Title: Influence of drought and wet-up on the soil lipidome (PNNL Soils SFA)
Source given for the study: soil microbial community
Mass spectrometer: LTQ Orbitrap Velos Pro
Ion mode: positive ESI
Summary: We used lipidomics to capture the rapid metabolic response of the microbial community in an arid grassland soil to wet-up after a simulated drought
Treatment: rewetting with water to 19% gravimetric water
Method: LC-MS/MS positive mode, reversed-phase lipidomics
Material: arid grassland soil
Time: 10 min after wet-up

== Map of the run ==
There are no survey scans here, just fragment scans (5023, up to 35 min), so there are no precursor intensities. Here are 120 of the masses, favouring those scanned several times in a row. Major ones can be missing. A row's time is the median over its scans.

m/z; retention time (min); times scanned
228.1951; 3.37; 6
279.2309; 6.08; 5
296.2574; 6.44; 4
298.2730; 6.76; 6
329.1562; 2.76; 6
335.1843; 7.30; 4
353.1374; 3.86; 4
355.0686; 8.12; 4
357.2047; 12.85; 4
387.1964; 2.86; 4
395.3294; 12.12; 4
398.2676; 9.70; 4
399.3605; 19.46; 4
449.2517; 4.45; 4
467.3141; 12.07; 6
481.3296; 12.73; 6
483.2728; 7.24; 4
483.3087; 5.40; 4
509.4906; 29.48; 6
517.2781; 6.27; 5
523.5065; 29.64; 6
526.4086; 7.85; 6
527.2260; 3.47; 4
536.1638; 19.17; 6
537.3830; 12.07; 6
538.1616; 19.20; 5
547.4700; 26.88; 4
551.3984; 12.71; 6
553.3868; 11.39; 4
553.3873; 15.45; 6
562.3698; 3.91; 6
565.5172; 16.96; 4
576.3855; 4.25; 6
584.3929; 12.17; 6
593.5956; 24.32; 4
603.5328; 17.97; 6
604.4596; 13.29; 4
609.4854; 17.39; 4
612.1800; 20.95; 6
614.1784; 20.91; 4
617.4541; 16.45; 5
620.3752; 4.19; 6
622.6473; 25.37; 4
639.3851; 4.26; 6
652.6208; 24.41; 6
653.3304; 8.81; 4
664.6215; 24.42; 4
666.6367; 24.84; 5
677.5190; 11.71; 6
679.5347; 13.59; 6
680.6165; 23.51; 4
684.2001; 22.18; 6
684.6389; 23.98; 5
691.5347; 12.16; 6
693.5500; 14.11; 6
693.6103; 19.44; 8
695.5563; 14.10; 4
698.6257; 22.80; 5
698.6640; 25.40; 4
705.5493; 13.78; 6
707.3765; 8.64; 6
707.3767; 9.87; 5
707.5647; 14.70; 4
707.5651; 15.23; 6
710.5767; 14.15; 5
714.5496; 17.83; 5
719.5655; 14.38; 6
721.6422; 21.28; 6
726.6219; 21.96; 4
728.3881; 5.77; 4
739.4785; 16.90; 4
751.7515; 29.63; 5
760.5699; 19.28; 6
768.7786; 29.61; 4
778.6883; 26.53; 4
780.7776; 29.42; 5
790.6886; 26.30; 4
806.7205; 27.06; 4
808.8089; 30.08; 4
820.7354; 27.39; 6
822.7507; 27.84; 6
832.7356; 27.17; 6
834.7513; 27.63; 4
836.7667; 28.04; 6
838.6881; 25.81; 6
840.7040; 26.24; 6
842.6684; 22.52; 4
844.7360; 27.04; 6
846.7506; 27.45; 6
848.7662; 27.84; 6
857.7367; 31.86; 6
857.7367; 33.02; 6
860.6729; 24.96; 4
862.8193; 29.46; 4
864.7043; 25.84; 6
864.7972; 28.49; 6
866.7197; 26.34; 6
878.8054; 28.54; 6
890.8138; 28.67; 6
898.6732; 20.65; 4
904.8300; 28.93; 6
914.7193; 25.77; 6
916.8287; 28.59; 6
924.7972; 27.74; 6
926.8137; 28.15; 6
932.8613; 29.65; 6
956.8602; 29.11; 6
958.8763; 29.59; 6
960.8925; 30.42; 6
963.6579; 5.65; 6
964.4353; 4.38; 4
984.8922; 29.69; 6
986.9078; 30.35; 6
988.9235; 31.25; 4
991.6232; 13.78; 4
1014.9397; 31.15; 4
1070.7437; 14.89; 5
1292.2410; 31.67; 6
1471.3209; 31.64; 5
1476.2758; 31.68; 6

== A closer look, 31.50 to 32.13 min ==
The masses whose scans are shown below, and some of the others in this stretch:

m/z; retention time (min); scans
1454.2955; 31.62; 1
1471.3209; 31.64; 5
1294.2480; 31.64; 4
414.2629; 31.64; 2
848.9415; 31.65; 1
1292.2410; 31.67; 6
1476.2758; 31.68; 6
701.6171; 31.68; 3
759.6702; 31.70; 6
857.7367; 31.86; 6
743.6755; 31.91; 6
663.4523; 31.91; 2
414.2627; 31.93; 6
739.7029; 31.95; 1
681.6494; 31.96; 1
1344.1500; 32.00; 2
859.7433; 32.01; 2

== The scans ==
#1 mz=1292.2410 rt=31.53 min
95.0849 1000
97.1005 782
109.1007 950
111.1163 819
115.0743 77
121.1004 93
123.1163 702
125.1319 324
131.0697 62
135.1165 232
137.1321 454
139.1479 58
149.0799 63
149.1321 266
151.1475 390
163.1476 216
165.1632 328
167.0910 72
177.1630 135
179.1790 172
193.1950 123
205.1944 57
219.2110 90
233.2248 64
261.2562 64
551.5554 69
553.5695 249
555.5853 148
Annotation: By mass alone: 165.1632 C12H21+, 163.1476 C12H19+, 151.1475 C11H19+, 149.1321 C11H17+, 139.1479 C10H19+, 137.1321 C10H17+, 135.1165 C10H15+, 131.0697 C6H11O3+, 125.1319 C9H17+, 123.1163 C9H15+, 121.1004 C9H13+, 111.1163 C8H15+, 109.1007 C8H13+, 97.1005 C7H13+, 95.0849 C7H11+.

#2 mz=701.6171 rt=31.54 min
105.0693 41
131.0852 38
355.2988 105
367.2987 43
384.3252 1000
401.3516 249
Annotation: [M+H]+ of C44H80N2O4; a weak lead is CCCCCCC(O)CCCCCCCCCCC(=O)NCc1cccc(CNC(=O)CCCCCCCCCCC(O)CCCCCC)c1 or something close to it. Likely class: Fatty Acyls.
Annotated peaks:
- 105.0693 C8H9+
- 355.2988 C25H39O+
- 367.2987 C26H39O+
- 384.3252 C26H42NO+
- 401.3516 C26H45N2O+

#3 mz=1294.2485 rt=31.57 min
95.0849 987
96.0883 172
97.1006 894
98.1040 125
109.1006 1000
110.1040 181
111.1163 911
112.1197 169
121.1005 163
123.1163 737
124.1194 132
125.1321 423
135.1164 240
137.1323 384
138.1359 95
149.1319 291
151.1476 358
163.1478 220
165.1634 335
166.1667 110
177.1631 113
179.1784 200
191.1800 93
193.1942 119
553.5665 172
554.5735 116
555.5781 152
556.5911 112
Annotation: By mass alone: 165.1634 C12H21+, 163.1478 C12H19+, 151.1476 C11H19+, 149.1319 C11H17+, 137.1323 C10H17+, 135.1164 C10H15+, 125.1321 C9H17+, 123.1163 C9H15+, 121.1005 C9H13+, 111.1163 C8H15+, 109.1006 C8H13+, 97.1006 C7H13+, 95.0849 C7H11+.

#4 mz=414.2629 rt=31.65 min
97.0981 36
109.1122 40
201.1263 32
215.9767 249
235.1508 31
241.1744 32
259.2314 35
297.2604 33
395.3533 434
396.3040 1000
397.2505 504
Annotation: Ion formula probably C25H36NO4+. A better scan would help confirm this. Much of the strong signal is not assigned to this ion.

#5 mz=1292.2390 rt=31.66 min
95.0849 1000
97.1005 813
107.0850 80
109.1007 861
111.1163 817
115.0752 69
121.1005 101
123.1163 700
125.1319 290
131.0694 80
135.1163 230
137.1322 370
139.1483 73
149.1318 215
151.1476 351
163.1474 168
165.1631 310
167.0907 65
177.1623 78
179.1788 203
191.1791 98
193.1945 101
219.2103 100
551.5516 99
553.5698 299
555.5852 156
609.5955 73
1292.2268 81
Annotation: By mass alone: 165.1631 C12H21+, 163.1474 C12H19+, 151.1476 C11H19+, 149.1318 C11H17+, 139.1483 C10H19+, 137.1322 C10H17+, 135.1163 C10H15+, 125.1319 C9H17+, 123.1163 C9H15+, 121.1005 C9H13+, 115.0752 C6H11O2+, 111.1163 C8H15+, 109.1007 C8H13+, 107.0850 C8H11+, 97.1005 C7H13+, 95.0849 C7H11+.

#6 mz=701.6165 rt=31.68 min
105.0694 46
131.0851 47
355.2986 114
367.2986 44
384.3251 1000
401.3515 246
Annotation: [M+H]+ of C44H80N2O4; a weak lead is CCCCCCC(O)CCCCCCCCCCC(=O)NCc1cccc(CNC(=O)CCCCCCCCCCC(O)CCCCCC)c1 or something close to it.
Annotated peaks:
- 105.0694 C8H9+
- 131.0851 C10H11+
- 355.2986 C25H39O+
- 367.2986 C26H39O+
- 384.3251 C26H42NO+
- 401.3515 C26H45N2O+

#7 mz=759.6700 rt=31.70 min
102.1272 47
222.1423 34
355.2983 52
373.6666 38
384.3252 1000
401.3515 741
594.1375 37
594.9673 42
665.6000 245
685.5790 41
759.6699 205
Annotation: Tentative formulas, best first: C44H92N2O5P+ 0.27; C51H87N2O2+ 0.10.

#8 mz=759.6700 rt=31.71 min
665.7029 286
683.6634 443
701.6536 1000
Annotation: Tentative formulas, best first: C44H92N2O5P+ 0.14.

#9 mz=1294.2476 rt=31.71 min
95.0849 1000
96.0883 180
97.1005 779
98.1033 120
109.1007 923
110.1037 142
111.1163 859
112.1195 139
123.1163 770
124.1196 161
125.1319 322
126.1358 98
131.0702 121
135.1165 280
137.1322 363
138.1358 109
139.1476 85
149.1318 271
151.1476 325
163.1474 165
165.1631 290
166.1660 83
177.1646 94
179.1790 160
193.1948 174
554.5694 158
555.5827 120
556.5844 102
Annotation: By mass alone: 165.1631 C12H21+, 163.1474 C12H19+, 151.1476 C11H19+, 149.1318 C11H17+, 139.1476 C10H19+, 137.1322 C10H17+, 135.1165 C10H15+, 131.0702 C6H11O3+, 125.1319 C9H17+, 123.1163 C9H15+, 111.1163 C8H15+, 109.1007 C8H13+, 97.1005 C7H13+, 95.0849 C7H11+.

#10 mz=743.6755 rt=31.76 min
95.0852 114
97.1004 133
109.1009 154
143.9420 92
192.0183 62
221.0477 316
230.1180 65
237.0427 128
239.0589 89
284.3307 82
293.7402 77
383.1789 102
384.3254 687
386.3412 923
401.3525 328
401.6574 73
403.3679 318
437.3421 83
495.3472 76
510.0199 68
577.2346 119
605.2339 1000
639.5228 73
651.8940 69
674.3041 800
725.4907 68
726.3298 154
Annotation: Ion formula probably C49H88N2NaO+. A better scan would help confirm this.
Annotated peaks:
- 95.0852 C7H11+
- 97.1004 C7H13+
- 109.1009 C8H13+
- 284.3307 C19H42N+
- 384.3254 C26H42NO+
- 386.3412 C26H44NO+
- 401.3525 C26H45N2O+
- 403.3679 C26H47N2O+

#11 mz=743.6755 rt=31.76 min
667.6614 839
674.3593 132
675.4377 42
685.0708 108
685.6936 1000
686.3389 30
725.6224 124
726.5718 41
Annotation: Ion formula probably C49H88N2NaO+. A better scan would help confirm this.

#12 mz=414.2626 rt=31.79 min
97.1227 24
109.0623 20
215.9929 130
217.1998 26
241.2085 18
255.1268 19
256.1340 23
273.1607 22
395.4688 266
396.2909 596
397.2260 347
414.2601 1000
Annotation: Composition C25H36NO4+; not identified further. A better scan would help confirm this.

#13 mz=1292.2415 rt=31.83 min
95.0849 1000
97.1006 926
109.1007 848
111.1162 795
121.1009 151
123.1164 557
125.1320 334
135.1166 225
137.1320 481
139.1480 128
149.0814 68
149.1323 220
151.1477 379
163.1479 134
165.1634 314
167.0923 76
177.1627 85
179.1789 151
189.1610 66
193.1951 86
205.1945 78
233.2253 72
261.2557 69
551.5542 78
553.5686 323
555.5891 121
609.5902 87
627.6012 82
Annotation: By mass alone: 167.0923 C7H11N4O+, 165.1634 C12H21+, 163.1479 C12H19+, 151.1477 C11H19+, 149.1323 C11H17+, 139.1480 C10H19+, 137.1320 C10H17+, 135.1166 C10H15+, 125.1320 C9H17+, 123.1164 C9H15+, 121.1009 C9H13+, 111.1162 C8H15+, 109.1007 C8H13+, 97.1006 C7H13+, 95.0849 C7H11+.

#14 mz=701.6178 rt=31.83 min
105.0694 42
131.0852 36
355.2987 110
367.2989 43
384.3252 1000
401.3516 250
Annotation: [M+H]+ of C44H80N2O4; a weak lead is CCCCCCC(O)CCCCCCCCCCC(=O)NCc1cccc(CNC(=O)CCCCCCCCCCC(O)CCCCCC)c1 or something close to it.
Annotated peaks:
- 105.0694 C8H9+
- 355.2987 C25H39O+
- 367.2989 C26H39O+
- 384.3252 C26H42NO+
- 401.3516 C26H45N2O+

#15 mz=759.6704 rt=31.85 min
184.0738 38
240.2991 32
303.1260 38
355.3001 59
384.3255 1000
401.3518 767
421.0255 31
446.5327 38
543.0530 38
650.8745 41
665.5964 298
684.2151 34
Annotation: Tentative formulas, best first: C44H92N2O5P+ 0.15.

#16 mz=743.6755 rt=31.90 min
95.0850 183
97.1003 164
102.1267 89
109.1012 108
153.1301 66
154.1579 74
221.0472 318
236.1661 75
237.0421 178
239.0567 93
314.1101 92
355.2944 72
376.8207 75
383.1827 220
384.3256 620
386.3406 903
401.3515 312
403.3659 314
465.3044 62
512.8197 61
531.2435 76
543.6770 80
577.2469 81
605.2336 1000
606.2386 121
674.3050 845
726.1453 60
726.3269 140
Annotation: Ion formula probably C49H88N2NaO+. A better scan would help confirm this.

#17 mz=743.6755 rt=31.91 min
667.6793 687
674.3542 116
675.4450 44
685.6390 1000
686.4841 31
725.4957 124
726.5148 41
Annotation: Ion formula probably C49H88N2NaO+. A better scan would help confirm this.

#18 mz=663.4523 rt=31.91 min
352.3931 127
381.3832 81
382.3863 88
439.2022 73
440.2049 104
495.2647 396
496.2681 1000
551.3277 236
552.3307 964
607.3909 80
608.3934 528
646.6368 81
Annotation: Composition C42H64O4P+; not identified further. Much of the strong signal is not assigned to this ion.

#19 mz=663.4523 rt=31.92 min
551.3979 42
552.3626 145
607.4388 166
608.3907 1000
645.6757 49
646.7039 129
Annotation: Composition C42H64O4P+; not identified further. A better scan would help confirm this. Much of the strong signal is not assigned to this ion.

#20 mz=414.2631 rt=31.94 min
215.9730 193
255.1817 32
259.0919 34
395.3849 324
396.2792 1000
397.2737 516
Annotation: Composition C25H36NO4+; not identified further. A better scan would help confirm this. Much of the strong signal is not assigned to this ion.

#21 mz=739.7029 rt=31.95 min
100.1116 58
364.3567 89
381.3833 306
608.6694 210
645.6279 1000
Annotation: Tentative formulas, best first: C49H91N2O2+ 0.78. Assuming C49H91N2O2+: fragments: 645.6279 C42H81N2O2+, 608.6694 C41H86NO+, 381.3833 C24H49N2O+, 364.3567 C24H46NO+, 100.1116 C6H14N+.

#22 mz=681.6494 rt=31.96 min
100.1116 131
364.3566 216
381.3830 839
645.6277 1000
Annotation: [M+H]+ of C42H84N2O4; a weak lead is CCCCCCC(O)CCCCCCCCCCC(=O)NCCCCCCNC(=O)CCCCCCCCCCC(O)CCCCCC or something close to it. Likely class: Fatty Acyls.
Annotated peaks:
- 100.1116 C6H14N+
- 364.3566 C24H46NO+
- 381.3830 C24H49N2O+
- 645.6277 C42H81N2O2+ (loss of 2 H2O)

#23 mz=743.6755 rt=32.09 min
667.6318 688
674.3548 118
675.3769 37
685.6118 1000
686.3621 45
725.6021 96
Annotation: Ion formula probably C49H88N2NaO+. A better scan would help confirm this.
Annotated peaks:
- 685.6118 C46H80NNaO+•

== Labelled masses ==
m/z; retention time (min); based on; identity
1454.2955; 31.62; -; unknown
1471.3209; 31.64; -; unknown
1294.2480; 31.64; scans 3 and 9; unknown
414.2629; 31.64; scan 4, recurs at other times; tentatively C25H36NO4+ (the spectrum may be mixed) (perhaps background, or a peak's tail)
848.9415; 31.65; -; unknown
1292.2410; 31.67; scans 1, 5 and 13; unknown
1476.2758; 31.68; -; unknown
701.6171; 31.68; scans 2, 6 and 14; tentatively CCCCCCC(O)CCCCCCCCCCC(=O)NCc1cccc(CNC(=O)CCCCCCCCCCC(O)CCCCCC)c1 or an isomer, C44H80N2O4 [M+H]+, usually a lab contaminant
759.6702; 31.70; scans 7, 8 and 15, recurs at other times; unknown (perhaps background, or a peak's tail)
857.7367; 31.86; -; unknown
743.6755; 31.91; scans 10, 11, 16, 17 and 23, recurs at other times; tentatively C49H88N2NaO+ (perhaps background, or a peak's tail)
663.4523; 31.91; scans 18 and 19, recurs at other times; probably C42H64O4P+ (the spectrum may be mixed) (perhaps background, or a peak's tail)
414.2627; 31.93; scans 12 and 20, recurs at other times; probably C25H36NO4+ (perhaps background, or a peak's tail)
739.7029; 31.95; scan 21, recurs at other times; unknown (perhaps background, or a peak's tail)
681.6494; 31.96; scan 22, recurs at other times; tentatively CCCCCCC(O)CCCCCCCCCCC(=O)NCCCCCCNC(=O)CCCCCCCCCCC(O)CCCCCC or an isomer, C42H84N2O4 [M+H]+, usually a lab contaminant (perhaps background, or a peak's tail)
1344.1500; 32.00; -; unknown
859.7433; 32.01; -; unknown